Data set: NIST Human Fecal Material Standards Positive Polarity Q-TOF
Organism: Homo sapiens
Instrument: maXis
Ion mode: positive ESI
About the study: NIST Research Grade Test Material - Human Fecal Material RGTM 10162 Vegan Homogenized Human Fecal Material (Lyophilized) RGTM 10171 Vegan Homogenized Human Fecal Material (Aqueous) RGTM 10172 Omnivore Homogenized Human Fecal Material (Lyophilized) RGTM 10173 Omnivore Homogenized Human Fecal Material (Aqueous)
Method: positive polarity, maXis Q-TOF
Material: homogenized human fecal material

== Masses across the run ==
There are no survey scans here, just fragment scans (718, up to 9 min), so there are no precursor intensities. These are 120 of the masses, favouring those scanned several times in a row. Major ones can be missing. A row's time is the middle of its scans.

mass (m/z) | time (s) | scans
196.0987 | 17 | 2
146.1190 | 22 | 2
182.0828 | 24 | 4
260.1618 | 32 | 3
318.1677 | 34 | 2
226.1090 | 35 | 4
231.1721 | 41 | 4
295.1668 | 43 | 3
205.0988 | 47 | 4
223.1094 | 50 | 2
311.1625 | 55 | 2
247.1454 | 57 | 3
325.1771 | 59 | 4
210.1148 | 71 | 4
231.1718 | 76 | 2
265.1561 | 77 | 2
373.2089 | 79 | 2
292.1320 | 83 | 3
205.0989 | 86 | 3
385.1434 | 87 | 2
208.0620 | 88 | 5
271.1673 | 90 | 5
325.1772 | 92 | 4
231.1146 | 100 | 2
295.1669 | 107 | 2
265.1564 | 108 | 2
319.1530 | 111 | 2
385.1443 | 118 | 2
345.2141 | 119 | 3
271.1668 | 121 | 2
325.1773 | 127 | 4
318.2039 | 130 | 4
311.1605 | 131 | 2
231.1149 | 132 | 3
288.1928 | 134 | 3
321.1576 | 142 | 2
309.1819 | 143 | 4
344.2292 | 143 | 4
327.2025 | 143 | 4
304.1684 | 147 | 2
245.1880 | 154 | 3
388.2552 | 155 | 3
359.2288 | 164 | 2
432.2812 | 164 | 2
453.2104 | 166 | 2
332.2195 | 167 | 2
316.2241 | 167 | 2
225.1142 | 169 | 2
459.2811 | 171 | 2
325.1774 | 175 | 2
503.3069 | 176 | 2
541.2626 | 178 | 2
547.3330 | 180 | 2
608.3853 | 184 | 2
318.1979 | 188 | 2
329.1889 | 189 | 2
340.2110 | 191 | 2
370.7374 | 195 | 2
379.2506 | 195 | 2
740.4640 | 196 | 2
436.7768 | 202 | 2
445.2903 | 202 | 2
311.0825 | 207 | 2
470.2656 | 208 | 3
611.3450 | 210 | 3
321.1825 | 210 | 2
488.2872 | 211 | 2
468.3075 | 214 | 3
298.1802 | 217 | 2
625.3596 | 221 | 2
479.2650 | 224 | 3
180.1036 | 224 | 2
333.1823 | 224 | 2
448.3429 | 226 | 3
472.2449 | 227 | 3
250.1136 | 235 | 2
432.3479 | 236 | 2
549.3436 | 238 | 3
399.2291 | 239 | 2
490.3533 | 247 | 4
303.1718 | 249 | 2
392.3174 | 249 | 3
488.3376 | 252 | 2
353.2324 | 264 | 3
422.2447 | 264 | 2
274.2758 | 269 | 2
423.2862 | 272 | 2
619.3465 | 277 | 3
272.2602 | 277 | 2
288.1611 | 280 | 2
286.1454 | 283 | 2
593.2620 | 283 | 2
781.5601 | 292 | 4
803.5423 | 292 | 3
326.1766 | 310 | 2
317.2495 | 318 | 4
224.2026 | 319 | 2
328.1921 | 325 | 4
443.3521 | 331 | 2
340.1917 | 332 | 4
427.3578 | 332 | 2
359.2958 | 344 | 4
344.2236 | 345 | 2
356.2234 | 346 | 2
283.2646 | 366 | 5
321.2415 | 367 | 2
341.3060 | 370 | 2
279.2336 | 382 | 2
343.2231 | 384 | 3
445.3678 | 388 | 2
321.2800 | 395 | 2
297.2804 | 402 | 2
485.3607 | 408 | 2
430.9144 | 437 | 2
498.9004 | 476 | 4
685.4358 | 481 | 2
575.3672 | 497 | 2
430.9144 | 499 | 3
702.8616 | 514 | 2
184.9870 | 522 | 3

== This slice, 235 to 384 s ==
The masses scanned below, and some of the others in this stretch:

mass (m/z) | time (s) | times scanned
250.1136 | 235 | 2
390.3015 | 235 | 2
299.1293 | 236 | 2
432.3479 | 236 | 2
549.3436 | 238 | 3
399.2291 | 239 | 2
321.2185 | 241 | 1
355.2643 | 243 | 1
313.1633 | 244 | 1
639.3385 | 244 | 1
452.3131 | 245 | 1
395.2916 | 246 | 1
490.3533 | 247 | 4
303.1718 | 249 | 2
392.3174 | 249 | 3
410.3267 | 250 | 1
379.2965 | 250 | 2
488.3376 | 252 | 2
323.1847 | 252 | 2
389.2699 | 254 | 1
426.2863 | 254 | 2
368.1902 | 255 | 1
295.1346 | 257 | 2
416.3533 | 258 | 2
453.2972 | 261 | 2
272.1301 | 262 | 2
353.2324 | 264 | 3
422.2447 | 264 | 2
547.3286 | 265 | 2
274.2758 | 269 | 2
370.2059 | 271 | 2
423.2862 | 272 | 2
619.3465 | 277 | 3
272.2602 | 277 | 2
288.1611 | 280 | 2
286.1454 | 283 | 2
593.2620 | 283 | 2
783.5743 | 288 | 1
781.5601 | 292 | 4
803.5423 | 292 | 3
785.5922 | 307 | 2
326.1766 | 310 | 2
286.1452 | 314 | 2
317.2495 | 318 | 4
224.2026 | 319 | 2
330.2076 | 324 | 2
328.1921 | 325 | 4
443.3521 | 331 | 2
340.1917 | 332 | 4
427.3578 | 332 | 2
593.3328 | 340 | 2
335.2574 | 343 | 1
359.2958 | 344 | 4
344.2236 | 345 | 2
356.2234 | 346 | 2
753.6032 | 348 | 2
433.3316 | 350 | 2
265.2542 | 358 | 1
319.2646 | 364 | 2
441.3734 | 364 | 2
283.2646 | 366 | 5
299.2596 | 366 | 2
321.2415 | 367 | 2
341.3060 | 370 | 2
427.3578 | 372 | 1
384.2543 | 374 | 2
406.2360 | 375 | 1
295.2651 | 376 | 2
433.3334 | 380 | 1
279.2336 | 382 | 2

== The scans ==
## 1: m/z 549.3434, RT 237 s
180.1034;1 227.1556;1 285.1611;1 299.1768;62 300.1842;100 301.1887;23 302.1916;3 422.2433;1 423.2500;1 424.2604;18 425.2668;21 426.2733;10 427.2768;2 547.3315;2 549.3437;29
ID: Best ion formula, uncertain: C32H43N4O4+. What was isolated is the M+2 isotope of that ion.

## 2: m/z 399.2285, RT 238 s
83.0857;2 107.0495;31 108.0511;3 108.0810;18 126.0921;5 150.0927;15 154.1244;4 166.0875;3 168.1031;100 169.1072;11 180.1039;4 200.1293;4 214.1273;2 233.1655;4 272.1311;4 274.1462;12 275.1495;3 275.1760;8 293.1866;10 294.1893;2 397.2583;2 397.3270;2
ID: Ion C23H31N2O4+, likely [M+H]+ of C23H30N2O4; structure open.
Peak formulas, by exact mass:
  m/z 107.0495 C7H7O+
  m/z 108.0810 C7H10N+
  m/z 126.0921 C7H12NO+
  m/z 150.0927 C9H12NO+
  m/z 168.1031 C9H14NO2+
  m/z 180.1039 C10H14NO2+
  m/z 200.1293 C10H18NO3+
  m/z 274.1462 C16H20NO3+
  m/z 275.1760 C16H23N2O2+
  m/z 293.1866 C16H25N2O3+

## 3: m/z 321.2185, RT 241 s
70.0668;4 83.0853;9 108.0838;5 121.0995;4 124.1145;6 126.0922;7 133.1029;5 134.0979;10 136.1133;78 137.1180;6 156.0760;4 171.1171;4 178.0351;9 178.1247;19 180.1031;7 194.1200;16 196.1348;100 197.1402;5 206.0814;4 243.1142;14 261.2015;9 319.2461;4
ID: Best ion formula, uncertain: C18H29N2O3+.
Peak formulas, by exact mass:
  m/z 83.0853 C6H11+
  m/z 124.1145 C8H14N+
  m/z 126.0922 C7H12NO+
  m/z 133.1029 C10H13+
  m/z 134.0979 C9H12N+
  m/z 136.1133 C9H14N+
  m/z 171.1171 C13H15+
  m/z 178.1247 C11H16NO+
  m/z 180.1031 C10H14NO2+
  m/z 194.1200 C11H16NO2+
  m/z 196.1348 C11H18NO2+

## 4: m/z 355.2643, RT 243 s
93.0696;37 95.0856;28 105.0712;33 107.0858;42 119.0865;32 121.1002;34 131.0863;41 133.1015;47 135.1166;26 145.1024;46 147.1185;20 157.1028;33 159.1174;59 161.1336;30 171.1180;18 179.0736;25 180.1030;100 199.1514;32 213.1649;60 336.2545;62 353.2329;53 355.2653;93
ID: The ion is C24H35O2+.
Candidates for C24H38O4 [M+H-2H2O]+, with the chance of each:
  3alpha,12beta-Dihydroxy-5beta-chol-6-en-24-oic Acid, CC(CCC(=O)O)C1CCC2C3C=CC4CC(O)CCC4(C)C3CC(O)C12C 0.06
  CC(CCC(=O)O)C1CCC2C3CC(=O)C4CC(O)CCC4(C)C3CCC12C 0.05
  7alpha,12alpha-Dihydroxy-5beta-chol-2-en-24-oic Acid, CC(CCC(=O)O)C1CCC2C3C(O)CC4CC=CCC4(C)C3CC(O)C12C 0.04
  something else 0.85
Peak formulas, by exact mass:
  m/z 93.0696 C7H9+
  m/z 95.0856 C7H11+
  m/z 105.0712 C8H9+
  m/z 107.0858 C8H11+
  m/z 119.0865 C9H11+
  m/z 121.1002 C9H13+
  m/z 131.0863 C10H11+
  m/z 133.1015 C10H13+
  m/z 135.1166 C10H15+
  m/z 145.1024 C11H13+
  m/z 147.1185 C11H15+
  m/z 157.1028 C12H13+
  m/z 159.1174 C12H15+
  m/z 161.1336 C12H17+
  m/z 171.1180 C13H15+
  m/z 199.1514 C15H19+
  m/z 213.1649 C16H21+
  m/z 355.2653 C24H35O2+ (precursor)

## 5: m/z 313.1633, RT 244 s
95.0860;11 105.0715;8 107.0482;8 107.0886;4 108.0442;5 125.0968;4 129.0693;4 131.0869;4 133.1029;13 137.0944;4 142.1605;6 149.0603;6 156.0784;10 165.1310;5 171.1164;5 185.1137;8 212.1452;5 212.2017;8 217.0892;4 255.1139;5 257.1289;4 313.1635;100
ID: Fragments with one fitting formula: 142.1605 C9H20N+.

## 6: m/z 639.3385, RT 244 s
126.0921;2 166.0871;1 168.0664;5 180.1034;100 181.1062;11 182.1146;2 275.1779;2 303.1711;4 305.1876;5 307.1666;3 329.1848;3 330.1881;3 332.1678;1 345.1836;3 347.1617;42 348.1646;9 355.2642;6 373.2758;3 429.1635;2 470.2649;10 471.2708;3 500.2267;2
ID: Ion C34H47N4O8+, likely [M+H]+ of C34H46N4O8; structure open.
Peak formulas, by exact mass:
  m/z 168.0664 C8H10NO3+
  m/z 180.1034 C10H14NO2+
  m/z 470.2649 C26H36N3O5+

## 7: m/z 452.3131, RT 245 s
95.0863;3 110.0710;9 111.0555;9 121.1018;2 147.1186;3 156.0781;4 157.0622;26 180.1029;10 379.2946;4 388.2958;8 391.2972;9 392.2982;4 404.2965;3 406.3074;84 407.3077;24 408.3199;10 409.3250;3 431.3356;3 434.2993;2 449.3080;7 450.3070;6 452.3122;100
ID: Ion C24H42N3O5+, likely [M+H]+ of C24H41N3O5; structure open.
Candidates for C24H41N3O5 [M+H]+, with the chance of each:
  O=C(O)CCCCCCCCCCCCCCCCC(=O)NC(Cc1cnc[nH]1)C(=O)O (in silico) 0.17
  something else 0.83
Peak formulas, by exact mass:
  m/z 110.0710 C5H8N3+
  m/z 111.0555 C5H7N2O+
  m/z 156.0781 C6H10N3O2+
  m/z 157.0622 C6H9N2O3+
  m/z 180.1029 C10H14NO2+
  m/z 379.2946 C22H39N2O3+
  m/z 391.2972 C23H39N2O3+
  m/z 406.3074 C23H40N3O3+
  m/z 408.3199 C23H42N3O3+

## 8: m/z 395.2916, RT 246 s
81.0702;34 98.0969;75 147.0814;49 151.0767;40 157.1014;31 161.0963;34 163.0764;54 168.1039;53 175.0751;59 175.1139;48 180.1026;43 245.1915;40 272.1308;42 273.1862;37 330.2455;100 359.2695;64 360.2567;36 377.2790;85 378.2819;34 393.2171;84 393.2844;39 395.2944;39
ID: Mass differences fit H2O to 377.2790, H2O + NH3 to 360.2567, 2 H2O to 359.2695. Fragments with one fitting formula: 98.0969 C6H12N+.

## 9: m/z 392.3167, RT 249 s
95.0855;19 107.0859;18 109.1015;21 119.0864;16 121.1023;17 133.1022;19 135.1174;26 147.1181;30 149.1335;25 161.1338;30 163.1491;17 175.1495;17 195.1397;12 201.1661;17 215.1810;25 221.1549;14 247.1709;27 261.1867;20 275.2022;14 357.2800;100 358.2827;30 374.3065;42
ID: [M+H]+ of C24H41NO3; a weak lead is CC(CCC(=O)O)C1CCC2C3C(O)CC4CC(N)CCC4(C)C3CCC12C or something close to it.
Candidates for C24H41NO3 [M+H]+, with the chance of each:
  CC(CCC(=O)O)C1CCC2C3C(O)CC4CC(N)CCC4(C)C3CCC12C 0.12
  CC(CCC(=O)O)C1CCC2C3CCC4CC(N)CCC4(C)C3CC(O)C12C 0.08
  something else 0.80
Peak formulas, by exact mass:
  m/z 95.0855 C7H11+
  m/z 107.0859 C8H11+
  m/z 109.1015 C8H13+
  m/z 119.0864 C9H11+
  m/z 121.1023 C9H13+
  m/z 133.1022 C10H13+
  m/z 135.1174 C10H15+
  m/z 147.1181 C11H15+
  m/z 149.1335 C11H17+
  m/z 161.1338 C12H17+
  m/z 163.1491 C12H19+
  m/z 175.1495 C13H19+
  m/z 195.1397 C12H19O2+
  m/z 201.1661 C15H21+
  m/z 215.1810 C16H23+
  m/z 221.1549 C14H21O2+
  m/z 247.1709 C16H23O2+
  m/z 261.1867 C17H25O2+
  m/z 275.2022 C18H27O2+
  m/z 357.2800 C24H37O2+
  m/z 374.3065 C24H40NO2+

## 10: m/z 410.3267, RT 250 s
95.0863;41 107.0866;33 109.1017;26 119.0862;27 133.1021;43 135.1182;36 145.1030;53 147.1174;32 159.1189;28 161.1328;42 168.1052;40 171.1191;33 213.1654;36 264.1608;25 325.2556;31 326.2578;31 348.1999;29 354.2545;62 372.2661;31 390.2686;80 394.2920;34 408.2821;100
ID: Best ion formula, uncertain: C24H44NO4+.
Peak formulas, by exact mass:
  m/z 95.0863 C7H11+
  m/z 107.0866 C8H11+
  m/z 109.1017 C8H13+
  m/z 119.0862 C9H11+
  m/z 133.1021 C10H13+
  m/z 135.1182 C10H15+
  m/z 145.1030 C11H13+
  m/z 147.1174 C11H15+
  m/z 159.1189 C12H15+
  m/z 161.1328 C12H17+
  m/z 171.1191 C13H15+
  m/z 213.1654 C16H21+
  m/z 325.2556 C23H33O+

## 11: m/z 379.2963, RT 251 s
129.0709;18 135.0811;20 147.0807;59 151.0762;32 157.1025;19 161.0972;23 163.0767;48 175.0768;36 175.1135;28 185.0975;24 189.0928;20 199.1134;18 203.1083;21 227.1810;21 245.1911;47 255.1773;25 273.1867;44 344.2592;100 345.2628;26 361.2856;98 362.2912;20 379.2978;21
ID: Best ion formula, uncertain: C22H39N2O3+.
Peak formulas, by exact mass:
  m/z 129.0709 C10H9+
  m/z 135.0811 C9H11O+
  m/z 147.0807 C10H11O+
  m/z 151.0762 C9H11O2+
  m/z 157.1025 C12H13+
  m/z 161.0972 C11H13O+
  m/z 163.0767 C10H11O2+
  m/z 175.0768 C11H11O2+
  m/z 175.1135 C12H15O+
  m/z 185.0975 C13H13O+
  m/z 189.0928 C12H13O2+
  m/z 199.1134 C14H15O+
  m/z 203.1083 C13H15O2+
  m/z 245.1911 C17H25O+
  m/z 344.2592 C22H34NO2+
  m/z 361.2856 C22H37N2O2+
  m/z 379.2978 C22H39N2O3+ (precursor)

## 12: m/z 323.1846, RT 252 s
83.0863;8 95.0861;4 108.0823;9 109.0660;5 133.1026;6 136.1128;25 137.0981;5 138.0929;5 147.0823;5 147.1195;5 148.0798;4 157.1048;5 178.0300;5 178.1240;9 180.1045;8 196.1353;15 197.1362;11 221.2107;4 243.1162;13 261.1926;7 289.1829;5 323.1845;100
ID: Best ion formula, uncertain: C18H27O5+. This spectrum alone may not be enough to confirm it.

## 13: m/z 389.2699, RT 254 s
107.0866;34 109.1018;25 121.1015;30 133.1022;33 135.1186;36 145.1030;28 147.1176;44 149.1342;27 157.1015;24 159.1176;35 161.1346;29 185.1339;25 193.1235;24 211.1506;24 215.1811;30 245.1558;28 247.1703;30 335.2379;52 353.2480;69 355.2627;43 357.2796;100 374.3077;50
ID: The ion is C24H37O4+.
Candidates, with the chance of each:
  7-Ketodeoxycholic acid, CC(CCC(=O)O)C1CCC2C3C(=O)CC4CC(O)CCC4(C)C3CC(O)C12C as [M+H-H2O]+ 0.15
  3beta-Hydroxy-19-oxochol-5-en-24-oic Acid, CC(CCC(=O)O)C1CCC2C3CC=C4CC(O)CCC4(C=O)C3CCC12C as [M+H]+ 0.06
  3,12-Diketocholanic acid, CC(CCC(=O)O)C1CCC2C3CCC4CC(=O)CCC4(C)C3CC(=O)C12C as [M+H]+ 0.05
  CC(CCC(=O)O)C1CCC2C3CCC4CC(O)CC(=O)C4(C)C3CC(O)C12C as [M+H-H2O]+ 0.04
  something else 0.70
Peak formulas, by exact mass:
  m/z 107.0866 C8H11+
  m/z 109.1018 C8H13+
  m/z 121.1015 C9H13+
  m/z 133.1022 C10H13+
  m/z 135.1186 C10H15+
  m/z 145.1030 C11H13+
  m/z 147.1176 C11H15+
  m/z 149.1342 C11H17+
  m/z 157.1015 C12H13+
  m/z 159.1176 C12H15+
  m/z 161.1346 C12H17+
  m/z 185.1339 C14H17+
  m/z 193.1235 C12H17O2+
  m/z 211.1506 C16H19+
  m/z 215.1811 C16H23+
  m/z 245.1558 C16H21O2+
  m/z 247.1703 C16H23O2+
  m/z 335.2379 C24H31O+
  m/z 353.2480 C24H33O2+

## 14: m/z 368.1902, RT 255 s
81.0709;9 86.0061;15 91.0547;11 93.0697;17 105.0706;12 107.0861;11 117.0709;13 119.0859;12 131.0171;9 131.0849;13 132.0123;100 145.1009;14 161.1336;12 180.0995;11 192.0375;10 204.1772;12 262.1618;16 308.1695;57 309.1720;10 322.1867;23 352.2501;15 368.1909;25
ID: Ion C19H30NO4S+, likely [M+H]+ of C19H29NO4S; structure open.
Peak formulas, by exact mass:
  m/z 81.0709 C6H9+
  m/z 86.0061 C3H4NS+
  m/z 91.0547 C7H7+
  m/z 93.0697 C7H9+
  m/z 105.0706 C8H9+
  m/z 107.0861 C8H11+
  m/z 117.0709 C9H9+
  m/z 119.0859 C9H11+
  m/z 131.0171 C5H7O2S+
  m/z 131.0849 C10H11+
  m/z 132.0123 C4H6NO2S+
  m/z 145.1009 C11H13+
  m/z 161.1336 C12H17+
  m/z 308.1695 C17H26NO2S+
  m/z 322.1867 C18H28NO2S+
  m/z 368.1909 C19H30NO4S+ (precursor)

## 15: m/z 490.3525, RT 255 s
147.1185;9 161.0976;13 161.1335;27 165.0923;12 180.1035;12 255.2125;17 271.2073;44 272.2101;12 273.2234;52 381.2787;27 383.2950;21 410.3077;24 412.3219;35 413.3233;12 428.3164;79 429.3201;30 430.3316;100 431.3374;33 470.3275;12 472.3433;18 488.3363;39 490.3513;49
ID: Ion C29H48NO5+, likely [M+H]+ of C29H47NO5; structure open. Class: Steroids and steroid derivatives.
Candidates for C29H47NO5 [M+H]+, with the chance of each:
  CC(=O)OC1CC(CO)CNC12OC1CC3C4CCC5CC(O)CCC5(C)C4CCC3(C)C1C2C (in silico) 0.10
  CC(=O)OC1CCC2(C)C(CCC3C2CCC2(C)C3CC3OC4(NCC(CO)CC4O)C(C)C32)C1 (in silico) 0.03
  something else 0.87
Peak formulas, by exact mass:
  m/z 147.1185 C11H15+
  m/z 161.0976 C11H13O+
  m/z 161.1335 C12H17+
  m/z 165.0923 C10H13O2+
  m/z 180.1035 C10H14NO2+
  m/z 255.2125 C19H27+
  m/z 271.2073 C19H27O+
  m/z 273.2234 C19H29O+
  m/z 381.2787 C26H37O2+
  m/z 383.2950 C26H39O2+
  m/z 410.3077 C27H40NO2+
  m/z 412.3219 C27H42NO2+
  m/z 428.3164 C27H42NO3+
  m/z 430.3316 C27H44NO3+
  m/z 472.3433 C29H46NO4+
  m/z 490.3513 C29H48NO5+ (precursor)

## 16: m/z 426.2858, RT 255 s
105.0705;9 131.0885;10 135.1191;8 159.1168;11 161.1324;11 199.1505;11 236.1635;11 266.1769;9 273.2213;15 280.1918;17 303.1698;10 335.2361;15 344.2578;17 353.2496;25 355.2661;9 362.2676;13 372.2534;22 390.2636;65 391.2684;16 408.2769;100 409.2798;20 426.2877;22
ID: Ion C23H40NO6+, likely [M+H]+ of C23H39NO6; structure open.
Peak formulas, by exact mass:
  m/z 105.0705 C8H9+
  m/z 135.1191 C10H15+
  m/z 159.1168 C12H15+
  m/z 161.1324 C12H17+
  m/z 199.1505 C15H19+
  m/z 266.1769 C15H24NO3+
  m/z 273.2213 C19H29O+
  m/z 280.1918 C16H26NO3+
  m/z 372.2534 C23H34NO3+
  m/z 390.2636 C23H36NO4+
  m/z 408.2769 C23H38NO5+
  m/z 426.2877 C23H40NO6+ (precursor)

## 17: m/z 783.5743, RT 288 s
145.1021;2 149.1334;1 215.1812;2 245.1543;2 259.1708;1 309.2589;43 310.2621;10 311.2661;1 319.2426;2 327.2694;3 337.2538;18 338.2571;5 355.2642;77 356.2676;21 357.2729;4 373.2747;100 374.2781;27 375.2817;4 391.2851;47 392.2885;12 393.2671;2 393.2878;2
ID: Best ion formula, uncertain: C48H77O8+. What was isolated is the M+2 isotope of that ion.

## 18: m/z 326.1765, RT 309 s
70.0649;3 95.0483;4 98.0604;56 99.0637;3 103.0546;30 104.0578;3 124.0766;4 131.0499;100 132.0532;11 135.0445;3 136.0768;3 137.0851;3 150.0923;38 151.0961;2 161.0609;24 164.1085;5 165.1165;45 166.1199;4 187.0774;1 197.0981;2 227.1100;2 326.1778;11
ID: [M+H]+ of C20H23NO3, probably O=C(C=CC=CCCC=Cc1ccc2c(c1)OCO2)N1CCCC1.
Candidates for C20H23NO3 [M+H]+, with the chance of each:
  O=C(C=CC=CCCC=Cc1ccc2c(c1)OCO2)N1CCCC1 0.70
  something else 0.30
Peak formulas, by exact mass:
  m/z 98.0604 C5H8NO+ from *C(=O)N1CCCC1
  m/z 103.0546 C8H7+
  m/z 124.0766 C7H10NO+ from *C=CC(=O)N1CCCC1
  m/z 131.0499 C9H7O+
  m/z 150.0923 C9H12NO+ from *C=CC=CC(=O)N1CCCC1
  m/z 161.0609 C10H9O2+ from *CC=Cc1ccc2c(c1)OCO2
  m/z 164.1085 C10H14NO+ from *CC=CC=CC(=O)N1CCCC1
  m/z 326.1778 C20H24NO3+ (precursor)

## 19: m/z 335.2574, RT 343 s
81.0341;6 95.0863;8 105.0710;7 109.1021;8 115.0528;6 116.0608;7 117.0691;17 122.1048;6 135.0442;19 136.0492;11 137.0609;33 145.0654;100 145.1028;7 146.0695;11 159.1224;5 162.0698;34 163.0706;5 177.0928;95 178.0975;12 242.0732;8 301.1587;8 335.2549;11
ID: The ion is C19H36NaO3+. This ion alone may not settle the call.

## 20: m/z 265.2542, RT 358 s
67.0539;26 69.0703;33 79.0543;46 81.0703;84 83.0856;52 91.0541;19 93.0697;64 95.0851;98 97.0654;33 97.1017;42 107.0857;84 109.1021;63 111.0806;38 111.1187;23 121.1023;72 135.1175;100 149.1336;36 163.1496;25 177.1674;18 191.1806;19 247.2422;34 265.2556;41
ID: The ion is C18H33O+. Class: Fatty Acyls. A better scan would help confirm this.
Peak formulas, by exact mass:
  m/z 67.0539 C5H7+
  m/z 69.0703 C5H9+
  m/z 79.0543 C6H7+
  m/z 81.0703 C6H9+
  m/z 83.0856 C6H11+
  m/z 91.0541 C7H7+
  m/z 93.0697 C7H9+
  m/z 95.0851 C7H11+
  m/z 97.0654 C6H9O+
  m/z 97.1017 C7H13+
  m/z 107.0857 C8H11+
  m/z 109.1021 C8H13+
  m/z 111.0806 C7H11O+
  m/z 111.1187 C8H15+
  m/z 121.1023 C9H13+
  m/z 135.1175 C10H15+
  m/z 149.1336 C11H17+
  m/z 163.1496 C12H19+
  m/z 191.1806 C14H23+
  m/z 247.2422 C18H31+
  m/z 265.2556 C18H33O+ (precursor)

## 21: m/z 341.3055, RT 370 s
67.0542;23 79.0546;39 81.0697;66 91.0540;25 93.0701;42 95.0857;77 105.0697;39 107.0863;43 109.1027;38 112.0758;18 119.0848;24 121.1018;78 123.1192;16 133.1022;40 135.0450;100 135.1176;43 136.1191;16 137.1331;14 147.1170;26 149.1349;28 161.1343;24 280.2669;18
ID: Fragments with one fitting formula: 123.1192 C9H15+, 109.1027 C8H13+.

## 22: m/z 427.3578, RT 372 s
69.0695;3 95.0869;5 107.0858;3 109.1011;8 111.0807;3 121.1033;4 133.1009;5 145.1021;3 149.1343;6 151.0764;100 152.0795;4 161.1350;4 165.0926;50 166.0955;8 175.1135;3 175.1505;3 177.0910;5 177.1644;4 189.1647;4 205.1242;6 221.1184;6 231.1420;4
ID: Best ion formula, uncertain: C29H47O2+.
Candidates for C29H46O2 [M+H]+, with the chance of each:
  CCCCCC=CCC=CCCCCCCCC1(C)CCc2cc(O)c(C)c(C)c2O1 0.17
  Stigmast-4-ene-3,6-dione, CCC(CCC(C)C1CCC2C3CC(=O)C4=CC(=O)CCC4(C)C3CCC12C)C(C)C 0.05
  something else 0.78
Peak formulas, by exact mass:
  m/z 95.0869 C7H11+
  m/z 109.1011 C8H13+
  m/z 121.1033 C9H13+
  m/z 133.1009 C10H13+
  m/z 149.1343 C11H17+
  m/z 151.0764 C9H11O2+
  m/z 165.0926 C10H13O2+
  m/z 177.0910 C11H13O2+
  m/z 205.1242 C13H17O2+

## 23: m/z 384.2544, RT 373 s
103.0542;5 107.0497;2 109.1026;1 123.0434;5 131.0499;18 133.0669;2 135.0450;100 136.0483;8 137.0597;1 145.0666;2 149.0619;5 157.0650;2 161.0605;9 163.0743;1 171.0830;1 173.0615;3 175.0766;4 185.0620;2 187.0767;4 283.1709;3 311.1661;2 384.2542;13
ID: [M+H]+ of guineensine (C24H33NO3); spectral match. CC(C)CNC(=O)C=CC=CCCCCCCC=Cc1ccc2c(c1)OCO2 Chain isomers are possible.
Peak formulas, by exact mass:
  m/z 103.0542 C8H7+
  m/z 107.0497 C7H7O+
  m/z 123.0434 C7H7O2+
  m/z 131.0499 C9H7O+
  m/z 133.0669 C9H9O+
  m/z 135.0450 C8H7O2+
  m/z 137.0597 C8H9O2+
  m/z 145.0666 C10H9O+
  m/z 149.0619 C9H9O2+
  m/z 157.0650 C11H9O+
  m/z 161.0605 C10H9O2+
  m/z 171.0830 C12H11O+
  m/z 173.0615 C11H9O2+
  m/z 175.0766 C11H11O2+
  m/z 185.0620 C12H9O2+
  m/z 187.0767 C12H11O2+
  m/z 283.1709 C19H23O2+
  m/z 311.1661 C20H23O3+
  m/z 384.2542 C24H34NO3+ (precursor)

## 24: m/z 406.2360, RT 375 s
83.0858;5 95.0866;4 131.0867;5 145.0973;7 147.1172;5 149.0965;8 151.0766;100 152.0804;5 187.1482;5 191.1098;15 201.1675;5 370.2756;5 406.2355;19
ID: Comes out with scan 23, and the two masses fit one molecule, C24H33NO3, as [M+H]+ there and [M+Na]+ here. Likely guineensine, CC(C)CNC(=O)C=CC=CCCCCCCC=Cc1ccc2c(c1)OCO2 or a close isomer (C24H33NO3, [M+Na]+). This ion alone may not settle the call.
Peak formulas, by exact mass:
  m/z 83.0858 C6H11+
  m/z 95.0866 C7H11+
  m/z 131.0867 C10H11+
  m/z 151.0766 C9H11O2+
  m/z 191.1098 C12H15O2+
  m/z 201.1675 C15H21+
  m/z 406.2355 C24H33NNaO3+ (precursor)

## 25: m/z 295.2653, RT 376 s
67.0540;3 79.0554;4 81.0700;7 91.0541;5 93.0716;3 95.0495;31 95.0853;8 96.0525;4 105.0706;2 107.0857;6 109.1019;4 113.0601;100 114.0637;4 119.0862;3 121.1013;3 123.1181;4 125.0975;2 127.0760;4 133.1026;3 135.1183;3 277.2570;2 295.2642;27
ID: The ion is C19H35O2+.
Peak formulas, by exact mass:
  m/z 79.0554 C6H7+
  m/z 81.0700 C6H9+
  m/z 91.0541 C7H7+
  m/z 95.0495 C6H7O+
  m/z 95.0853 C7H11+
  m/z 107.0857 C8H11+
  m/z 109.1019 C8H13+
  m/z 113.0601 C6H9O2+
  m/z 295.2642 C19H35O2+ (precursor)

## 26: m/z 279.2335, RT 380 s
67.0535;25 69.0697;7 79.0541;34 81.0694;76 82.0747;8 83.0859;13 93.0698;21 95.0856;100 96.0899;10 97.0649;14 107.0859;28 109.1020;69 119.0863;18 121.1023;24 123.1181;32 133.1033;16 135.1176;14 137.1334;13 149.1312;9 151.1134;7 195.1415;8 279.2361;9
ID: Likely the lipid FA 18:3 (C18H30O2, [M+H]+).
Peak formulas, by exact mass:
  m/z 67.0535 C5H7+
  m/z 69.0697 C5H9+
  m/z 79.0541 C6H7+
  m/z 81.0694 C6H9+
  m/z 83.0859 C6H11+
  m/z 93.0698 C7H9+
  m/z 95.0856 C7H11+
  m/z 97.0649 C6H9O+
  m/z 107.0859 C8H11+
  m/z 109.1020 C8H13+
  m/z 119.0863 C9H11+
  m/z 121.1023 C9H13+
  m/z 123.1181 C9H15+
  m/z 133.1033 C10H13+
  m/z 135.1176 C10H15+
  m/z 137.1334 C10H17+
  m/z 151.1134 C10H15O+
  m/z 195.1415 C12H19O2+
  m/z 279.2361 C18H31O2+ (precursor)

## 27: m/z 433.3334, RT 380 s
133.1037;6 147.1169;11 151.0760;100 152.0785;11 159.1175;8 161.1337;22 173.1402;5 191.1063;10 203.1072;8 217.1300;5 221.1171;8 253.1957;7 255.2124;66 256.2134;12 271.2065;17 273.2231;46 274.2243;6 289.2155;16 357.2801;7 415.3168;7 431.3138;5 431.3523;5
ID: Ion C27H45O4+, likely [M+H]+ of C27H44O4; structure open.
Peak formulas, by exact mass:
  m/z 133.1037 C10H13+
  m/z 147.1169 C11H15+
  m/z 151.0760 C9H11O2+
  m/z 159.1175 C12H15+
  m/z 161.1337 C12H17+
  m/z 191.1063 C12H15O2+
  m/z 203.1072 C13H15O2+
  m/z 221.1171 C13H17O3+
  m/z 255.2124 C19H27+
  m/z 271.2065 C19H27O+
  m/z 273.2231 C19H29O+
  m/z 289.2155 C19H29O2+
  m/z 357.2801 C24H37O2+

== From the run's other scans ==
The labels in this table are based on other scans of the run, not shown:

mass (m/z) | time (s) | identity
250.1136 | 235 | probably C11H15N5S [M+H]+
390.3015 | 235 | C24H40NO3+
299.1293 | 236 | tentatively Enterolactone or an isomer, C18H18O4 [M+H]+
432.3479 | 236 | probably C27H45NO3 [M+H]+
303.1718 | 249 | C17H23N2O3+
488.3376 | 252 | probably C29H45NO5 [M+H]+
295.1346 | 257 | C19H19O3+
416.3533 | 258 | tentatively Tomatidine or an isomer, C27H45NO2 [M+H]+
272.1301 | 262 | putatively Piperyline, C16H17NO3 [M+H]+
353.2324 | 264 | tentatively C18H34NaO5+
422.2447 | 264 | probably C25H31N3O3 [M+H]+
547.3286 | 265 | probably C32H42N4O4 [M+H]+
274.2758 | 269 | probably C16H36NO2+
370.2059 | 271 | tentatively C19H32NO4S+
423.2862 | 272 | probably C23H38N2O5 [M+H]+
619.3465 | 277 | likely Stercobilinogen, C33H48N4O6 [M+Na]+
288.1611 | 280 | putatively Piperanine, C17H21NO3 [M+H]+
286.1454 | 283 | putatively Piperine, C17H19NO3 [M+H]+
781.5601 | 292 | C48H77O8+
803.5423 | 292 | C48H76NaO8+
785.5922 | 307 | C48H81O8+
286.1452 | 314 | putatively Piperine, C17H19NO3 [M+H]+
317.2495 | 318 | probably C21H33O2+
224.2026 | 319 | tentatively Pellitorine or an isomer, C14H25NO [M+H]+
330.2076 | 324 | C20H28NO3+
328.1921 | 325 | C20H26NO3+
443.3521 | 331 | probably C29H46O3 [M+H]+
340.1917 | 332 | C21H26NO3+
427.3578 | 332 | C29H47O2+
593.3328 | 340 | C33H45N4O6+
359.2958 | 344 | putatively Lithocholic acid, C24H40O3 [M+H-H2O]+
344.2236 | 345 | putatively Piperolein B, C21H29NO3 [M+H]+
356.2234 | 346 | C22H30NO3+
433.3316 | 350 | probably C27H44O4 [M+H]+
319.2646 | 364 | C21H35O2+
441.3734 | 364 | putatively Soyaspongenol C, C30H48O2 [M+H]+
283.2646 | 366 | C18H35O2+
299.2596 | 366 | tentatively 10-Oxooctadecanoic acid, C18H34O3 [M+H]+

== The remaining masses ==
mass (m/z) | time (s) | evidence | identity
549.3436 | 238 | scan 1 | perhaps an isotope peak of C32H43N4O4+
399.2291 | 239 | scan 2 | probably C23H30N2O4 [M+H]+
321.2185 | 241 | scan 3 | tentatively C18H29N2O3+
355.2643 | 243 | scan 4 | C24H35O2+
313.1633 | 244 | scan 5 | unassigned
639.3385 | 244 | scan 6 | probably C34H46N4O8 [M+H]+
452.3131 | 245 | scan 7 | probably C24H41N3O5 [M+H]+
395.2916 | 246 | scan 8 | unassigned
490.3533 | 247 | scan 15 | probably C29H47NO5 [M+H]+
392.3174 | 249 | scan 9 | tentatively CC(CCC(=O)O)C1CCC2C3C(O)CC4CC(N)CCC4(C)C3CCC12C or an isomer, C24H41NO3 [M+H]+
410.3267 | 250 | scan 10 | tentatively C24H44NO4+
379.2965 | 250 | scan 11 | tentatively C22H39N2O3+
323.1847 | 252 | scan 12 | tentatively C18H27O5+
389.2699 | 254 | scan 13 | C24H37O4+
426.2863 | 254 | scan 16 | probably C23H39NO6 [M+H]+
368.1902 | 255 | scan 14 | probably C19H29NO4S [M+H]+
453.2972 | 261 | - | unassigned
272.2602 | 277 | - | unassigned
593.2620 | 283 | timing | probably [2M+Na]+ of the molecule that gives 286.1454 (putatively Piperine)
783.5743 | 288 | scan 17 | perhaps an isotope peak of C48H77O8+
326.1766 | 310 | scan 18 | likely O=C(C=CC=CCCC=Cc1ccc2c(c1)OCO2)N1CCCC1, C20H23NO3 [M+H]+
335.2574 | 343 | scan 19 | probably C19H36NaO3+
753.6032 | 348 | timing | probably [2M+H]+ of the molecule that gives 359.2958 (putatively Lithocholic acid)
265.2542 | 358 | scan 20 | probably C18H33O+
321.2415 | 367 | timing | probably [M+Na]+ of the molecule that gives 299.2596 (tentatively 10-Oxooctadecanoic acid)
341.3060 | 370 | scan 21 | unassigned
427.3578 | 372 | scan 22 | tentatively C29H47O2+
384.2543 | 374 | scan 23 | putatively guineensine or an isomer, C24H33NO3 [M+H]+
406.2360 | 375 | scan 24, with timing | probably [M+Na]+ of the molecule that gives 384.2543 (putatively guineensine or an isomer)
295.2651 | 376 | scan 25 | C19H35O2+
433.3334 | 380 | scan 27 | probably C27H44O4 [M+H]+
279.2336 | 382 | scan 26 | likely FA 18:3, C18H30O2 [M+H]+

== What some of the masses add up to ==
- At 283 s, 2 masses probably come from one molecule, putatively Piperine (C17H19NO3): 286.1454 [M+H]+ and 593.2620 [2M+Na]+.
- At 344 s, 2 masses probably come from one molecule, putatively Lithocholic acid (C24H40O3): 359.2958 [M+H-H2O]+ and 753.6032 [2M+H]+.
- At 366 s, 2 masses probably come from one molecule, tentatively 10-Oxooctadecanoic acid (C18H34O3): 299.2596 [M+H]+ and 321.2415 [M+Na]+.
- At 374 s, 2 masses probably come from one molecule, putatively guineensine or an isomer (C24H33NO3): 384.2543 [M+H]+ and 406.2360 [M+Na]+.